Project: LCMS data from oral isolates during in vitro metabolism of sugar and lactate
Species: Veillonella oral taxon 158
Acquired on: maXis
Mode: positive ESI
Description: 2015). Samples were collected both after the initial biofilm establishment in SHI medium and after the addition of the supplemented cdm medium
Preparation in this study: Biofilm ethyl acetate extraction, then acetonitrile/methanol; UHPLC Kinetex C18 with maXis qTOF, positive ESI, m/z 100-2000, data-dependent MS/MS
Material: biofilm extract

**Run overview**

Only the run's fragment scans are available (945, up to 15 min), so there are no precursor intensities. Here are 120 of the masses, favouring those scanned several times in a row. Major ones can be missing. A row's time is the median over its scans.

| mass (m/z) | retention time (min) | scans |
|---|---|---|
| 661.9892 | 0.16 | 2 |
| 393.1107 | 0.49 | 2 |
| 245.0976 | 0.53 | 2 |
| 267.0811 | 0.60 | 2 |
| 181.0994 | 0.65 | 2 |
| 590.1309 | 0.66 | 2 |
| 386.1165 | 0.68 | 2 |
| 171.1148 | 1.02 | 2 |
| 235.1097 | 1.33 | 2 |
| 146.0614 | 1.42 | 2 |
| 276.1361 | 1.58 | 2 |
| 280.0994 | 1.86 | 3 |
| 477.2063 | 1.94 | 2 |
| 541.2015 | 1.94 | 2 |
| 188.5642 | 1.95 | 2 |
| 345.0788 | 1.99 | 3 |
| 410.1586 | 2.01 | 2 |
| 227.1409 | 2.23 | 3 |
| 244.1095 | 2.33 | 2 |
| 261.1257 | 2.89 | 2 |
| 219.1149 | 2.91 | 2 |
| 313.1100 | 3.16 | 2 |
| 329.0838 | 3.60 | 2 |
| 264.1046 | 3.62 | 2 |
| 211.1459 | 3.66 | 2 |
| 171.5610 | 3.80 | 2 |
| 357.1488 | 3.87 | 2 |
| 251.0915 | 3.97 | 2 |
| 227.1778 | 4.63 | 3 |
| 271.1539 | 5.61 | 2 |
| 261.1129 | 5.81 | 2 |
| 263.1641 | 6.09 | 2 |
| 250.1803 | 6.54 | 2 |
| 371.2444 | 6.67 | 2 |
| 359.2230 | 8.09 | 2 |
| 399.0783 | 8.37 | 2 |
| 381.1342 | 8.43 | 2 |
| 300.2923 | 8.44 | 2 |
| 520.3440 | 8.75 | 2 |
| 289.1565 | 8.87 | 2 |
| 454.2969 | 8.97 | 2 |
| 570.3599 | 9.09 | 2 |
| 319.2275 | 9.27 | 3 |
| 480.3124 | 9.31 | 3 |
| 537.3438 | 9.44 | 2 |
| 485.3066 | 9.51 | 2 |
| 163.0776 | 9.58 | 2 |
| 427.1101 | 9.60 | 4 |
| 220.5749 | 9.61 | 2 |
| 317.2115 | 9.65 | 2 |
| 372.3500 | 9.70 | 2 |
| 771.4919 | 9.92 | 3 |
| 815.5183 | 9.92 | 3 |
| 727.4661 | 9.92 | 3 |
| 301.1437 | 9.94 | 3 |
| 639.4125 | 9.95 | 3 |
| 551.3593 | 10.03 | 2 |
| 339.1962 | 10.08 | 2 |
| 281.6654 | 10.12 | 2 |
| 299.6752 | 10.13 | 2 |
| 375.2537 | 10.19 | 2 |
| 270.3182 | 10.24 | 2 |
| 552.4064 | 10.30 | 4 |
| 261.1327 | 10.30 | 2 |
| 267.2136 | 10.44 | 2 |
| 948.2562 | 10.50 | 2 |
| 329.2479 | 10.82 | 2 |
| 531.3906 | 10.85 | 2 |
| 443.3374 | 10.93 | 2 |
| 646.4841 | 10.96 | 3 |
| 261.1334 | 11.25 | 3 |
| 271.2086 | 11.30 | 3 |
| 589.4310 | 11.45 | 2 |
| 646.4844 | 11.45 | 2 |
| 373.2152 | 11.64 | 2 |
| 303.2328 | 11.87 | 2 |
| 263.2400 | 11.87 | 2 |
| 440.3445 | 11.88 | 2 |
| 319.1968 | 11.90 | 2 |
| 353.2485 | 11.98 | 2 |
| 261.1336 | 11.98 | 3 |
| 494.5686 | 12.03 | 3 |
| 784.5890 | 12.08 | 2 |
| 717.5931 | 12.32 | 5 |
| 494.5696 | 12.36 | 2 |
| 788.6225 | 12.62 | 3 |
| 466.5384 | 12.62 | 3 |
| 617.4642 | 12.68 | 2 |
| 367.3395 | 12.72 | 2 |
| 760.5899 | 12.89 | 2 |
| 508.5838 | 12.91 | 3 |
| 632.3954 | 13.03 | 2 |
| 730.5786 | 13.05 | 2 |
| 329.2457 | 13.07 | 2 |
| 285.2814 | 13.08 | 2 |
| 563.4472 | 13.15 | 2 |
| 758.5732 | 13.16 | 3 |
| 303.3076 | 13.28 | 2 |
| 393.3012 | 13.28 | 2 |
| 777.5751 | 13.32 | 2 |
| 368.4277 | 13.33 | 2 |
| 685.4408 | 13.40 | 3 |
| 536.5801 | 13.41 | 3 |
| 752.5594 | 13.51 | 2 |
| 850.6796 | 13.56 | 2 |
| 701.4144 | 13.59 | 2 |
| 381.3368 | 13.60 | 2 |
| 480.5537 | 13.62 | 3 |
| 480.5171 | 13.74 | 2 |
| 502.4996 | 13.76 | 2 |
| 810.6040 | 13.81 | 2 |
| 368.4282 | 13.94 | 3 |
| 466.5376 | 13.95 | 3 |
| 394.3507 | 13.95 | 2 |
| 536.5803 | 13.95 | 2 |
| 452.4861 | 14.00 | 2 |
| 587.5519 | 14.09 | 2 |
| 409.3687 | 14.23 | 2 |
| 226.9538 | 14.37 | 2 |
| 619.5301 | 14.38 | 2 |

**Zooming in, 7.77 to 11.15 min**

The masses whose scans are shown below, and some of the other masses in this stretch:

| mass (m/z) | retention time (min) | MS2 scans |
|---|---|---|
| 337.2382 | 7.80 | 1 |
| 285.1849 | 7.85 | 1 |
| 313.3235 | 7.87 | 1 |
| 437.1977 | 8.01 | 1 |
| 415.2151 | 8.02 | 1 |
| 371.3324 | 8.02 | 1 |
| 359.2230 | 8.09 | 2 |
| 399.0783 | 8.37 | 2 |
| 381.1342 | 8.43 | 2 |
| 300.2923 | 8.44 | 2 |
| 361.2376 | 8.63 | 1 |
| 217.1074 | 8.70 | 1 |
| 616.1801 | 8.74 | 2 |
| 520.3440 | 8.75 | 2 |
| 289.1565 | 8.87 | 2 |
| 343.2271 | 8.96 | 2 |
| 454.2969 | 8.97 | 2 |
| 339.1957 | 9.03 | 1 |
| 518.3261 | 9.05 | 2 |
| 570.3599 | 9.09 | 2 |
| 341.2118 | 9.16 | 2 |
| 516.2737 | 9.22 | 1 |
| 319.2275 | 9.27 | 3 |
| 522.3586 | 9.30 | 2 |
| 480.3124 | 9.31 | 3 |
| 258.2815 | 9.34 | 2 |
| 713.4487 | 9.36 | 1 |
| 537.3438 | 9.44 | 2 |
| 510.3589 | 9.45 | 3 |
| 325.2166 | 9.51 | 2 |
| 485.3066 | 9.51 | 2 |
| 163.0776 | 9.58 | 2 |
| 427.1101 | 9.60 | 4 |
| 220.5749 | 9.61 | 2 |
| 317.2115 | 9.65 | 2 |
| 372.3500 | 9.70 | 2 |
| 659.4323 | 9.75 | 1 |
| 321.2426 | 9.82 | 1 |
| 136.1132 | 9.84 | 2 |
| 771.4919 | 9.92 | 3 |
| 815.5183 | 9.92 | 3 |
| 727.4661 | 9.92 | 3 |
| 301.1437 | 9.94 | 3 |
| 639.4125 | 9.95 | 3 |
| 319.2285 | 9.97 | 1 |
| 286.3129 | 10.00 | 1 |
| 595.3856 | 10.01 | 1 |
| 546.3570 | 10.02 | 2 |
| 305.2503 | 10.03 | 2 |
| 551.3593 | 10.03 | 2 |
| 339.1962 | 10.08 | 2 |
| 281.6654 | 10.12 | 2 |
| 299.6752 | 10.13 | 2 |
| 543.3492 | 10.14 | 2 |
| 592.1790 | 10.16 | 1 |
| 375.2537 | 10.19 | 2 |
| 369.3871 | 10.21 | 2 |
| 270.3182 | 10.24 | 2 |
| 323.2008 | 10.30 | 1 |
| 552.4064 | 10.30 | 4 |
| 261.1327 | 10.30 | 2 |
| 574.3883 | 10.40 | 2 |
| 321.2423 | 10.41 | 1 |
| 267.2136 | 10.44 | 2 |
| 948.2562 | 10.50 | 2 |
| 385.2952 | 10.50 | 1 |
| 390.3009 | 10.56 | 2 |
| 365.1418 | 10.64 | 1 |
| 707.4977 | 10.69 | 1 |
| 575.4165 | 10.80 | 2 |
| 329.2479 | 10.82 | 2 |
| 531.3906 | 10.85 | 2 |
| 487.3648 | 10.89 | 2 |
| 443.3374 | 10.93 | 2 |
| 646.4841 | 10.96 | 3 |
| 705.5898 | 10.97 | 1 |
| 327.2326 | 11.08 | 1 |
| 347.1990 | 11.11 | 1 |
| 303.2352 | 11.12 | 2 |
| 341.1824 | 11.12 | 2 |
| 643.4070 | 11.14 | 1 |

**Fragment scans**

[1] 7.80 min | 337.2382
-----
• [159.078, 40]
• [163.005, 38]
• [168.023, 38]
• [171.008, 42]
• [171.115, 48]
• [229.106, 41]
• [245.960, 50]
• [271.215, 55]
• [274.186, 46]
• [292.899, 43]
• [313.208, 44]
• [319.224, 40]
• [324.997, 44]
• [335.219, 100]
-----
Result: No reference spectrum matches. No formula scored well. Mass differences fit H2O to 319.224.

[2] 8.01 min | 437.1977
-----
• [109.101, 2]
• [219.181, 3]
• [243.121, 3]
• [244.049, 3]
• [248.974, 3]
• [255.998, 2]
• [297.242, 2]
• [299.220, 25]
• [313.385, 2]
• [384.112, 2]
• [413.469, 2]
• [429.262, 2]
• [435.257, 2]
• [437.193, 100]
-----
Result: Best ion formula, uncertain: C24H30NaO6+. Another ion of the same compound would help confirm this.

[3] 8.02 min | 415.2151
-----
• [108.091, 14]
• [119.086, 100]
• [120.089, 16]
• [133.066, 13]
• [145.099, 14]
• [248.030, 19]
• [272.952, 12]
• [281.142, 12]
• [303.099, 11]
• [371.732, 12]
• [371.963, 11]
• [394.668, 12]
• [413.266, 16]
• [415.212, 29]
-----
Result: Best ion formula, uncertain: C24H31O6+. A better scan would help confirm this.

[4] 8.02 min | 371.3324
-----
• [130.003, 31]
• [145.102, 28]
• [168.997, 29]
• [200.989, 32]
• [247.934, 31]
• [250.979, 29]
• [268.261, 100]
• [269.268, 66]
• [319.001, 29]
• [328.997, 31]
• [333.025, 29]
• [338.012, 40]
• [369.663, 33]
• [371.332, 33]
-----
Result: Best ion formula, uncertain: C21H43N2O3+. A better scan would help confirm this. Much of the strong signal is not assigned to this ion.

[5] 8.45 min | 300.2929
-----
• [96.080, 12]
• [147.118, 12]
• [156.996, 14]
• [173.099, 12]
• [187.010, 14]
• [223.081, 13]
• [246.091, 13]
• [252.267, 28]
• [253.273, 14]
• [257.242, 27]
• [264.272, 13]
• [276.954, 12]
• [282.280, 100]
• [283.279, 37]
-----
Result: Best ion formula, uncertain: C18H38NO2+. Much of the strong signal is not assigned to this ion.

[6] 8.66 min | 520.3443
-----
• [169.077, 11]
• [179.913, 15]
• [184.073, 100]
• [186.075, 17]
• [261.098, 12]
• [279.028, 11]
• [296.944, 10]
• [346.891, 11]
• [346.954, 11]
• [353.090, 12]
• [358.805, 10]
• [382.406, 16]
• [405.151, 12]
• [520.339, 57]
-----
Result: The ion is C26H51NO7P+. A better scan would help confirm this.

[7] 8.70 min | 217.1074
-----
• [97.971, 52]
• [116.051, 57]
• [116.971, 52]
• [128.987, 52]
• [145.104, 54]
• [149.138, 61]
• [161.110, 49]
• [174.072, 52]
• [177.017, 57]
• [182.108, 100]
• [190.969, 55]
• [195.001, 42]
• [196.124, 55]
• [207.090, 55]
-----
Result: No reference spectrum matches. No formula scored well.

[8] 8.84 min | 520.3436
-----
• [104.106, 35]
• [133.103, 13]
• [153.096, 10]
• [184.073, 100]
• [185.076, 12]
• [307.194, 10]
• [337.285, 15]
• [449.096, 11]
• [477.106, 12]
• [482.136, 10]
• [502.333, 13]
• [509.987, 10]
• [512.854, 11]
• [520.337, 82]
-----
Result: Fragments are those of a lysophosphatidylcholine. Mass fits LPC 18:2, C26H50NO7P, as [M+H]+.
Annotated peaks: 520.337 = C26H51NO7P+ (precursor); 502.333 = C26H49NO6P+ (loss of H2O); 184.073 = C5H15NO4P+; 104.106 = C5H14NO+

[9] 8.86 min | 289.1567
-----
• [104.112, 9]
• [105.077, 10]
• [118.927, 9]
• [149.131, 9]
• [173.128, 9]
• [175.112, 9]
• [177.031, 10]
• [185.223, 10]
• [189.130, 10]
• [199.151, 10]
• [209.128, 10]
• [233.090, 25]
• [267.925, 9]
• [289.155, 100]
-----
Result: Best ion formula, uncertain: C12H27NaO4P+. A better scan would help confirm this.

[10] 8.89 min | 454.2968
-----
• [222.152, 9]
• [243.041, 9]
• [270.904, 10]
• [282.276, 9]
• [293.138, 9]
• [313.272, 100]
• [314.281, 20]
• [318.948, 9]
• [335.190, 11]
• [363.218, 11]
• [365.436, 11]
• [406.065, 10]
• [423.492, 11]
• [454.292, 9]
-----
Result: Fragments are those of a lysophosphatidylethanolamine. Mass fits LPE 16:0, C21H44NO7P, as [M+H]+.
Annotated peaks: 454.292 = C21H45NO7P+ (precursor); 313.272 = C19H37O3+; 282.276 = C18H36NO+

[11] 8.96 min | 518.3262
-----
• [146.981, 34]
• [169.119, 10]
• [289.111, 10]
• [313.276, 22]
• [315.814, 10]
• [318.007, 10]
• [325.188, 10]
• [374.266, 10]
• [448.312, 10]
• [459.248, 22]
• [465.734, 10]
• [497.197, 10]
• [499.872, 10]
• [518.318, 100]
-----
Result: A weak lead: LPC 16:0, C24H50NO7P, [M+Na]+. A better scan would help confirm this. Confidence 0.66.
Annotated peaks: 518.318 = C24H50NNaO7P+ (precursor); 459.248 = C21H41NaO7P+ (loss of C3H9N); 448.312 = C21H48NNaO5P+ (loss of C3H2O2); 325.188 = C16H31NaO3P+; 169.119 = C8H18NaO2+; 146.981 = C2H5NaO4P+

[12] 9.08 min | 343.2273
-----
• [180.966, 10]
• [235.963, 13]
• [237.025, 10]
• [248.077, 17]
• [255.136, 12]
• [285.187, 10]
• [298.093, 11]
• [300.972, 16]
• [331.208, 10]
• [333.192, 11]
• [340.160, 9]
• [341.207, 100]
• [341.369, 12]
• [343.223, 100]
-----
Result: Best ion formula, uncertain: C20H32NaO3+. A better scan would help confirm this.

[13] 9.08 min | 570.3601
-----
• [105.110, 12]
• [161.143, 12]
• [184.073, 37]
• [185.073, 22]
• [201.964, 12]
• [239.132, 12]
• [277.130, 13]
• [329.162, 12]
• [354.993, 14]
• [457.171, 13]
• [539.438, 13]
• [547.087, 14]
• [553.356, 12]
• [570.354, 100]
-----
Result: lysophosphatidylcholine; LPC 22:5; C30H52NO7P; [M+H]+. Double-bond position and branching are not determined.
Annotated peaks: 570.354 = C30H53NO7P+ (precursor); 184.073 = C5H15NO4P+

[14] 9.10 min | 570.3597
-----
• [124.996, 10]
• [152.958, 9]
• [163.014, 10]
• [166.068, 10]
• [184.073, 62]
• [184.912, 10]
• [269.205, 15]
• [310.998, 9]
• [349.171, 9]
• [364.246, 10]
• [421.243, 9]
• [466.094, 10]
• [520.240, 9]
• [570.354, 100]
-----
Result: Lipid: LPC 22:5 (C30H52NO7P, [M+H]+).
Annotated peaks: 570.354 = C30H53NO7P+ (precursor); 364.246 = C21H34NO4+; 163.014 = C5H8O4P+; 152.958 = C2H2O6P+

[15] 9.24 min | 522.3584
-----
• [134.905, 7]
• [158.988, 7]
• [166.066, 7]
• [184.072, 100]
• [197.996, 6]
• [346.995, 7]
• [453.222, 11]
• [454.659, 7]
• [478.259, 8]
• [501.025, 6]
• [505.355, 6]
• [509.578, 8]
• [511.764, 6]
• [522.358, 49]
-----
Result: The ion is C26H53NO7P+. Confidence 0.96. Likely class: Glycerophospholipids.
Annotated peaks: 522.358 = C26H53NO7P+ (precursor); 184.072 = C5H15NO4P+; 166.066 = C12H8N+

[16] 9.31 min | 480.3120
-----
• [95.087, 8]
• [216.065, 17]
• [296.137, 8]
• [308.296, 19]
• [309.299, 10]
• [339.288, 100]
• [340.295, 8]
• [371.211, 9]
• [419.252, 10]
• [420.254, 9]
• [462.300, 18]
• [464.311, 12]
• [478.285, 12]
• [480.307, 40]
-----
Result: The ion is C23H47NO7P+. Confidence 0.99. Likely class: Glycerophospholipids.
Annotated peaks: 480.307 = C23H47NO7P+ (precursor); 462.300 = C23H45NO6P+ (loss of H2O); 420.254 = C20H39NO6P+ (loss of C3H8O); 419.252 = C21H40O6P+ (loss of C2H7NO); 339.288 = C21H39O3+; 308.296 = C20H38NO+; 95.087 = C7H11+

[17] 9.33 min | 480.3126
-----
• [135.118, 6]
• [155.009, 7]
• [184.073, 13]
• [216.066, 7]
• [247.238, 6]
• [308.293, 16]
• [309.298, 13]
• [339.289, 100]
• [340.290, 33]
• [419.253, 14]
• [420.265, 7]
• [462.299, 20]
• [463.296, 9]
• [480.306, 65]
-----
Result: The ion is C23H47NO7P+. Confidence 1.00. Likely class: Glycerophospholipids.
Annotated peaks: 480.306 = C23H47NO7P+ (precursor); 462.299 = C23H45NO6P+ (loss of H2O); 419.253 = C21H40O6P+ (loss of C2H7NO); 339.289 = C21H39O3+; 308.293 = C20H38NO+; 184.073 = C5H15NO4P+; 155.009 = C3H8O5P+; 135.118 = C10H15+

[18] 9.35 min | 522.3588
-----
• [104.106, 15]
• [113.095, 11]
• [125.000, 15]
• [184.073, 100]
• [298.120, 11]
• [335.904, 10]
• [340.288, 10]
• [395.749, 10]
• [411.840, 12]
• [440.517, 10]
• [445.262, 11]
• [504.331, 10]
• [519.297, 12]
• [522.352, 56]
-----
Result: lysophosphatidylcholine; LPC 18:1; C26H52NO7P; [M+H]+.
Annotated peaks: 522.352 = C26H53NO7P+ (precursor); 125.000 = C2H6O4P+; 113.095 = C7H13O+; 104.106 = C5H14NO+

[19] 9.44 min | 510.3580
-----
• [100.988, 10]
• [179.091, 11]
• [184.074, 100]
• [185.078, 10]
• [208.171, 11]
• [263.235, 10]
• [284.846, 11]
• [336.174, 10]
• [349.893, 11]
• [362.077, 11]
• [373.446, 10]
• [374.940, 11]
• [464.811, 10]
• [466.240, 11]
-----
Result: [M+H]+ of LPC 17:0, C25H52NO7P (rule-based lipid annotation).
Annotated peaks: 263.235 = C18H31O+; 208.171 = C13H22NO+; 100.988 = C3HO4+

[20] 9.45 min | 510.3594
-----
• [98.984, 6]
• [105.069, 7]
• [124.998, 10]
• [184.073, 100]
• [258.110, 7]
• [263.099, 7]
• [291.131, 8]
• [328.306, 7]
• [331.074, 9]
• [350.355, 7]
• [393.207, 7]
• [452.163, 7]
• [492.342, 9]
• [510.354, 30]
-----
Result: Level 3: LPC 17:0 | C25H52NO7P | [M+H]+.
Annotated peaks: 510.354 = C25H53NO7P+ (precursor); 492.342 = C25H51NO6P+ (loss of H2O); 124.998 = C2H6O4P+; 105.069 = C8H9+; 98.984 = H4O4P+

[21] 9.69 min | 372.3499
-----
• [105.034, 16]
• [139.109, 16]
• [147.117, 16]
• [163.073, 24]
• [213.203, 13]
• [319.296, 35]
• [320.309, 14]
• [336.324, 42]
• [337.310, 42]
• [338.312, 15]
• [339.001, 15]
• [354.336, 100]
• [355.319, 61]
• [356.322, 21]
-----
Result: The ion is C22H46NO3+. Confidence 0.96.
Annotated peaks: 355.319 = C22H43O3+ (loss of NH3); 354.336 = C22H44NO2+ (loss of H2O); 337.310 = C22H41O2+ (loss of H2O + NH3); 336.324 = C22H42NO+ (loss of 2 H2O); 319.296 = C22H39O+ (loss of 2 H2O + NH3); 147.117 = C11H15+

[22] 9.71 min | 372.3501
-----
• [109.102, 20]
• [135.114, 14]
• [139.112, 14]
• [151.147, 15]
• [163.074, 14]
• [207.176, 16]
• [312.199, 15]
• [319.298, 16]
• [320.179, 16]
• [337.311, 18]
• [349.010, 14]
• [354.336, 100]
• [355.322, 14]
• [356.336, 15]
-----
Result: Best ion formula, uncertain: C22H46NO3+.

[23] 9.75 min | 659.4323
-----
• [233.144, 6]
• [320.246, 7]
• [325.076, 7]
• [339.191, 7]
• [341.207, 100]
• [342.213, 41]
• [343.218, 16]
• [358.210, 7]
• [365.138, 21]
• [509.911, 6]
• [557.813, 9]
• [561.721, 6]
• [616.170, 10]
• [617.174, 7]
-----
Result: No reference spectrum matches. Formula candidates: C35H64O9P+ 0.13.

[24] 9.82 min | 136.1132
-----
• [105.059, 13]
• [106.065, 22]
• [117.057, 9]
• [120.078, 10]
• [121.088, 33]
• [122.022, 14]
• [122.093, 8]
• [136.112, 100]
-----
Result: The ion is C9H14N+. Confidence 1.00.
Annotated peaks: 136.112 = C9H14N+ (precursor); 106.065 = C7H8N+ (loss of C2H6)

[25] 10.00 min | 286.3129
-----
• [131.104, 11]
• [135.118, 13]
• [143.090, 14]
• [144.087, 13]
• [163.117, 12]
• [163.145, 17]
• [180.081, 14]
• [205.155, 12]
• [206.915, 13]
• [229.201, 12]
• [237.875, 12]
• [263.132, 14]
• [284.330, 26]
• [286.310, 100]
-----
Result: Best ion formula, uncertain: C18H40NO+. A better scan would help confirm this. Much of the strong signal is not assigned to this ion.

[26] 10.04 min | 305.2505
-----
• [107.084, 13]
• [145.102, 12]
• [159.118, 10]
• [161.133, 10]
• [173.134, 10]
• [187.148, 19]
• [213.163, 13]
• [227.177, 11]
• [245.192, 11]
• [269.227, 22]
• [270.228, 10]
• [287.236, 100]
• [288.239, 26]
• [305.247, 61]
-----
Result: The ion is C20H33O2+. Confidence 0.99.
Annotated peaks: 305.247 = C20H33O2+ (precursor); 287.236 = C20H31O+ (loss of H2O); 269.227 = C20H29+ (loss of 2 H2O); 245.192 = C17H25O+ (loss of C3H8O); 227.177 = C17H23+; 187.148 = C14H19+; 161.133 = C12H17+; 159.118 = C12H15+; 145.102 = C11H13+; 107.084 = C8H11+

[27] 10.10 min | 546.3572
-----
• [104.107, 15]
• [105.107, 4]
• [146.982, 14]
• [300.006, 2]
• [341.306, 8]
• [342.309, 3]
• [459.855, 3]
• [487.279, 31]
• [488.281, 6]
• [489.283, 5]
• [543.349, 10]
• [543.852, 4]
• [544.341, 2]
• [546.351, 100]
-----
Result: Best ion formula, uncertain: C26H54NNaO7P+. Confidence 0.69.
Annotated peaks: 546.351 = C26H54NNaO7P+ (precursor); 487.279 = C23H45NaO7P+ (loss of C3H9N); 341.306 = C21H41O3+; 146.982 = C2H5NaO4P+; 104.107 = C5H14NO+

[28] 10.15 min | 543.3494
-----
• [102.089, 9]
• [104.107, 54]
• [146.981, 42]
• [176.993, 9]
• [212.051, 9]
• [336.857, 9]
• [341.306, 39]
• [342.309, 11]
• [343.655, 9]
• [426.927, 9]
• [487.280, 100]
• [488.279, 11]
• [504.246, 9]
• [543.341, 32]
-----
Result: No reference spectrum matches. No formula scored well. Mass differences fit C4H8 to 487.280. By mass alone: 104.107 C5H14NO+.

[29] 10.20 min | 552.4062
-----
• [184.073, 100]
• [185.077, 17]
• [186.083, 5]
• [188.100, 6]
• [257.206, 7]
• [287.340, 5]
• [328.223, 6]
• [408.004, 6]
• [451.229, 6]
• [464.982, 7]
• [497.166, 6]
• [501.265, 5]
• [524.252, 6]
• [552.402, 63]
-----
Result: C28H59NO7P+; most likely C28H58NO7P as [M+H]+. No structure assigned. Confidence 0.93. Likely class: Glycerophospholipids.
Annotated peaks: 552.402 = C28H59NO7P+ (precursor); 328.223 = C14H35NO5P+

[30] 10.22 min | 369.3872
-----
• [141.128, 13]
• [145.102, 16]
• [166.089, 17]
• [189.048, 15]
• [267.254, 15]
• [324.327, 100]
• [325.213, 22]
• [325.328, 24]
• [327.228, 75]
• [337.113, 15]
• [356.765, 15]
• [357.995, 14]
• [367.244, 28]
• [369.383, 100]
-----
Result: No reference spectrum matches. No formula scored well. Mass differences fit C2H7N to 324.327.

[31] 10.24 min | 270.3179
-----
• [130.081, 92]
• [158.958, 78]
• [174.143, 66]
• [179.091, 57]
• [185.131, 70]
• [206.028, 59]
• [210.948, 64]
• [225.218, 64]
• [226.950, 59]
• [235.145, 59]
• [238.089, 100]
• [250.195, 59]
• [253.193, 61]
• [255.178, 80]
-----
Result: Best ion formula, uncertain: C18H40N+. A better scan would help confirm this. Much of the strong signal is not assigned to this ion.

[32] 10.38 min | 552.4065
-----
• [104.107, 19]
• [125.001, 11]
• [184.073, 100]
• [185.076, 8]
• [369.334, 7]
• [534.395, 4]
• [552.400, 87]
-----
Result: Fragments are those of a lysophosphatidylcholine. Mass fits LPC 20:0, C28H58NO7P, as [M+H]+. The spectrum gives chain length, not branching or attachment site.
Annotated peaks: 552.400 = C28H59NO7P+ (precursor); 534.395 = C28H57NO6P+ (loss of H2O); 369.334 = C23H45O3+; 125.001 = C2H6O4P+; 104.107 = C5H14NO+

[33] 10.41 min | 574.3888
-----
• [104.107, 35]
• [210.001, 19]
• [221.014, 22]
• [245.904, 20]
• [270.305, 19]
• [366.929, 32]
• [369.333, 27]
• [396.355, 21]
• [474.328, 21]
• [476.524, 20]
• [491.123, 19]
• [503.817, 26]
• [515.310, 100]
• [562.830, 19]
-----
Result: Best ion formula, uncertain: C28H58NNaO7P+. A better scan would help confirm this.

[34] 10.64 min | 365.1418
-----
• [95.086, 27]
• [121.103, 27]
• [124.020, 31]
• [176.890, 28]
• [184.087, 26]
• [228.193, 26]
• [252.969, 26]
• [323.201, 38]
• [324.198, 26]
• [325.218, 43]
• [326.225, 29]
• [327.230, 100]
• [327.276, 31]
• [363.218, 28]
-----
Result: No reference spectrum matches. No formula scored well. By mass alone: 121.103 C9H13+, 95.086 C7H11+.

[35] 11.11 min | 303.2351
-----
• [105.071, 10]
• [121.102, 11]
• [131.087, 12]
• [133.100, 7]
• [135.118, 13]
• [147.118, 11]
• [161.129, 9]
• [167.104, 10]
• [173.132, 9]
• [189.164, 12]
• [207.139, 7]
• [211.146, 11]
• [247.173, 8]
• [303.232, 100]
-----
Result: The ion is C20H31O2+. Confidence 0.94.
Annotated peaks: 303.232 = C20H31O2+ (precursor); 207.139 = C13H19O2+ (loss of C7H12); 189.164 = C14H21+; 173.132 = C13H17+; 147.118 = C11H15+; 135.118 = C10H15+; 133.100 = C10H13+; 131.087 = C10H11+; 121.102 = C9H13+; 105.071 = C8H9+

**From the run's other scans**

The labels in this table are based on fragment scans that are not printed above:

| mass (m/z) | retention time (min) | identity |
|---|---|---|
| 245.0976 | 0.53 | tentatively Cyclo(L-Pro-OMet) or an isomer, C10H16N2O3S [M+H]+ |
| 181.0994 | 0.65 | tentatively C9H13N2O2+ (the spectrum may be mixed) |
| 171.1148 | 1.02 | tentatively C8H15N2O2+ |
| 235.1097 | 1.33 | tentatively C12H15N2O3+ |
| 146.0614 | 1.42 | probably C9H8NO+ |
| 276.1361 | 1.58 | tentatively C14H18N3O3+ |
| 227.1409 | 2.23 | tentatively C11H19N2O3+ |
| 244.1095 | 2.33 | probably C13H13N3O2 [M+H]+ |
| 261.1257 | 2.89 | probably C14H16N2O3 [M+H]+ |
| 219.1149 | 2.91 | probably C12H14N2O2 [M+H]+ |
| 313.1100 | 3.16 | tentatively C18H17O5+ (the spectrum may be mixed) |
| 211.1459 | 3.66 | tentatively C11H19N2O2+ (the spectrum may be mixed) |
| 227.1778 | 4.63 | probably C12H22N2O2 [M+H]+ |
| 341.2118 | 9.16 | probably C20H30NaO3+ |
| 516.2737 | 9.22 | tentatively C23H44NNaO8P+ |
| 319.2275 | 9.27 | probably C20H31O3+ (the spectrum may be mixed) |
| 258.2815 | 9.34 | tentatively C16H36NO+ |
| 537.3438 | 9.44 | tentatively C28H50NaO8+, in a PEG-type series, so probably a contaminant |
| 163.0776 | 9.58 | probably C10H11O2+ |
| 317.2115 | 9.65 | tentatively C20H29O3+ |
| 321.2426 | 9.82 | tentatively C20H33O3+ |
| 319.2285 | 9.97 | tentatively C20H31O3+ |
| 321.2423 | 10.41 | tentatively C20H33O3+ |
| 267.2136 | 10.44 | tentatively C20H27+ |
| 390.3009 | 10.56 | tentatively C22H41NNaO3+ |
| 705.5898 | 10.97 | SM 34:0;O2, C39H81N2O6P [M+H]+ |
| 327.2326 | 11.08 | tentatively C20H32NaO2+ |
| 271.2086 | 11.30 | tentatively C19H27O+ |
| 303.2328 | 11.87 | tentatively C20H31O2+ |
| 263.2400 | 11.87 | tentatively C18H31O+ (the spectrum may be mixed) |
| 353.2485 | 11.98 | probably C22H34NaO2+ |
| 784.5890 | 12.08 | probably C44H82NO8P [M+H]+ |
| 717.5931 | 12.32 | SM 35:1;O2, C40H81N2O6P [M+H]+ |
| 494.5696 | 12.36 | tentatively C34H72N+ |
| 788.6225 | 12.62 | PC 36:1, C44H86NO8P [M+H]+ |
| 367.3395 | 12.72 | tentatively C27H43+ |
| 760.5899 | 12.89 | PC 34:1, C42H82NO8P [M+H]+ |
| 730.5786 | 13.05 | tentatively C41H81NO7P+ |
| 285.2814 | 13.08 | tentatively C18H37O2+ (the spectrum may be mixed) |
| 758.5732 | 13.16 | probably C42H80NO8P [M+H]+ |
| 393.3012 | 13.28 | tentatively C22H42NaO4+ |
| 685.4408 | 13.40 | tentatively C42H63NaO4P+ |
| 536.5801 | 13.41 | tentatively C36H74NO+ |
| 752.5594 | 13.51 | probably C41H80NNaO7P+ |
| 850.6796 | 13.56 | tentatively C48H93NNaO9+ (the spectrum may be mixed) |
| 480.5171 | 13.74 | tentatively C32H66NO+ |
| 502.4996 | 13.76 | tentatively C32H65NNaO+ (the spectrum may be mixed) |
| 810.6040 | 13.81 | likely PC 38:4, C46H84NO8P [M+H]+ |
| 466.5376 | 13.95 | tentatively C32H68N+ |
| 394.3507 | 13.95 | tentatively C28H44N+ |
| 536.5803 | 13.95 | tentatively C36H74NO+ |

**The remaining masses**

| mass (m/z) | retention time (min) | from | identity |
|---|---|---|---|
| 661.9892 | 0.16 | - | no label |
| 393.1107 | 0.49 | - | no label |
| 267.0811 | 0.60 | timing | probably [M+Na]+ of the molecule that gives 245.0976 (tentatively Cyclo(L-Pro-OMet) or an isomer) |
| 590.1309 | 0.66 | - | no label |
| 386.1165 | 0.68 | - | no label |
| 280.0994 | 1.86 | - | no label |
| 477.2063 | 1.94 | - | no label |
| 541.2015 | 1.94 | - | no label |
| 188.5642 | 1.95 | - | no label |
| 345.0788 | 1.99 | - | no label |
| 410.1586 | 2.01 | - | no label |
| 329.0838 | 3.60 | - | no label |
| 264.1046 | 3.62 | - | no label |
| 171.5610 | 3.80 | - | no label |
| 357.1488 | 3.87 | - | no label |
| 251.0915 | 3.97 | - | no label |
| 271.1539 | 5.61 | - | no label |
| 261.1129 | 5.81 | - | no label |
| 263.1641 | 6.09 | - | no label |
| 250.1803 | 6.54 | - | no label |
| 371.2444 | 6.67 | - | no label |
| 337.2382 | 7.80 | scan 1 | no label |
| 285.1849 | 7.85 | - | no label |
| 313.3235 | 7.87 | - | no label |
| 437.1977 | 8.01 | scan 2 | tentatively C24H30NaO6+ |
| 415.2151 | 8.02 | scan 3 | tentatively C24H31O6+ |
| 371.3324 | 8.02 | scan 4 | tentatively C21H43N2O3+ (the spectrum may be mixed) |
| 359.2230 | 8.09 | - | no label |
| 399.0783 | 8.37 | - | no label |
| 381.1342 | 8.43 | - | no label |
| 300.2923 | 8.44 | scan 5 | tentatively C18H38NO2+ (the spectrum may be mixed) |
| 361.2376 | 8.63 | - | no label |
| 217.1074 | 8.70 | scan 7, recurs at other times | no label (perhaps background, or a peak's tail) |
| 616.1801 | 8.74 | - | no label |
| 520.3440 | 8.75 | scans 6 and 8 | LPC 18:2, C26H50NO7P [M+H]+ |
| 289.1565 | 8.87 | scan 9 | tentatively C12H27NaO4P+ |
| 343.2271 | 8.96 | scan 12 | tentatively C20H32NaO3+ |
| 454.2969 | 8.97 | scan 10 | LPE 16:0, C21H44NO7P [M+H]+ |
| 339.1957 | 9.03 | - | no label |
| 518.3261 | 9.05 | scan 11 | tentatively LPC 16:0, C24H50NO7P [M+Na]+ |
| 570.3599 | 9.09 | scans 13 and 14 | LPC 22:5, C30H52NO7P [M+H]+ |
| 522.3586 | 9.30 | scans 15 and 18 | LPC 18:1, C26H52NO7P [M+H]+ |
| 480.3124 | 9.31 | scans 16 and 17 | C23H47NO7P+ |
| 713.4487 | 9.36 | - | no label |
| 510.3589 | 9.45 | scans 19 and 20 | LPC 17:0, C25H52NO7P [M+H]+ |
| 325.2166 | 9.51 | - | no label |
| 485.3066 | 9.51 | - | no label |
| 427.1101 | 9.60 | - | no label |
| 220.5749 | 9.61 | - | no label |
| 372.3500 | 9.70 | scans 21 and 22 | C22H46NO3+ |
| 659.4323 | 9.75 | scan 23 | no label |
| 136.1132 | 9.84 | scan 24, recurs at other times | C9H14N+ (perhaps background, or a peak's tail) |
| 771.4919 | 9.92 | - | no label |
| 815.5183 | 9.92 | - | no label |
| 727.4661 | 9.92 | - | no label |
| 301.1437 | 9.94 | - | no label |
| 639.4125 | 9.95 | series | probably a PEG-type polymer or detergent, in a series 44.026 Da apart in neutral mass |
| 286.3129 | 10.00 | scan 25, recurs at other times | tentatively C18H40NO+ (the spectrum may be mixed) (perhaps background, or a peak's tail) |
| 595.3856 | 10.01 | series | probably a PEG-type polymer or detergent, in a series 44.026 Da apart in neutral mass |
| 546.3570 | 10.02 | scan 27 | tentatively C26H54NNaO7P+ |
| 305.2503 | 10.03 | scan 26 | C20H33O2+ |
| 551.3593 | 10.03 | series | probably a PEG-type polymer or detergent, in a series 44.026 Da apart in neutral mass |
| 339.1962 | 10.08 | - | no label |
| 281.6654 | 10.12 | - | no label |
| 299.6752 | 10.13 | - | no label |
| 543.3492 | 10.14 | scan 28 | no label |
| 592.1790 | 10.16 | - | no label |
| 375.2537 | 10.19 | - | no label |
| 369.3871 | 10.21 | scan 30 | no label |
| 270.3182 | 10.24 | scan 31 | tentatively C18H40N+ (the spectrum may be mixed) |
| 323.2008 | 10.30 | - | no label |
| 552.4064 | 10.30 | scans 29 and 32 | LPC 20:0, C28H58NO7P [M+H]+ |
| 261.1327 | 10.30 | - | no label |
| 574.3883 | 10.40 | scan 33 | tentatively C28H58NNaO7P+ |
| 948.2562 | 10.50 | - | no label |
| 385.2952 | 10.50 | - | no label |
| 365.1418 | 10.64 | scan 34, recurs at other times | no label (perhaps background, or a peak's tail) |
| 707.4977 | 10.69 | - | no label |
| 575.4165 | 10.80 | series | probably a PEG-type polymer or detergent, in a series 44.026 Da apart in neutral mass |
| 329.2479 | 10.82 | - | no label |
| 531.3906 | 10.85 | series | probably a PEG-type polymer or detergent, in a series 44.026 Da apart in neutral mass |
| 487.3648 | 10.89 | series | probably a PEG-type polymer or detergent, in a series 44.026 Da apart in neutral mass |
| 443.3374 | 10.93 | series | probably a PEG-type polymer or detergent, in a series 44.026 Da apart in neutral mass |
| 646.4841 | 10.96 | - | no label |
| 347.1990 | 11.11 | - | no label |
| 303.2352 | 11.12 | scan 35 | C20H31O2+ |
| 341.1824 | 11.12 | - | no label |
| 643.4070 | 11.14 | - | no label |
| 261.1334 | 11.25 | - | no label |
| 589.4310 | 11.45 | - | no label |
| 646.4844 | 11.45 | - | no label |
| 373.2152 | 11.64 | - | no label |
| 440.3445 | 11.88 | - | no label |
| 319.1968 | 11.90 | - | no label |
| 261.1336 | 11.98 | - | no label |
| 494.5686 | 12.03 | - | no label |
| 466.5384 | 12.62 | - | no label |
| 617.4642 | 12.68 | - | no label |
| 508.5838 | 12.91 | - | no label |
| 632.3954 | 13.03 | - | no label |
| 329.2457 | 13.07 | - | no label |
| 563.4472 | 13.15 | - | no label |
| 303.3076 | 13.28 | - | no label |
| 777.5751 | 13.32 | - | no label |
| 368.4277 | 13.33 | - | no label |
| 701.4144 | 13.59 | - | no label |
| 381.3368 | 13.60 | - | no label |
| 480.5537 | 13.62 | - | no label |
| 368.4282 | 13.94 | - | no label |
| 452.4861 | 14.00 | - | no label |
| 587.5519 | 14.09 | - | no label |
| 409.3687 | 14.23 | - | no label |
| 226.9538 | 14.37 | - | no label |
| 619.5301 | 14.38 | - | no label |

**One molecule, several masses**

- At 0.53 min, 2 masses probably come from one molecule, tentatively Cyclo(L-Pro-OMet) or an isomer (C10H16N2O3S): 245.0976 [M+H]+ and 267.0811 [M+Na]+.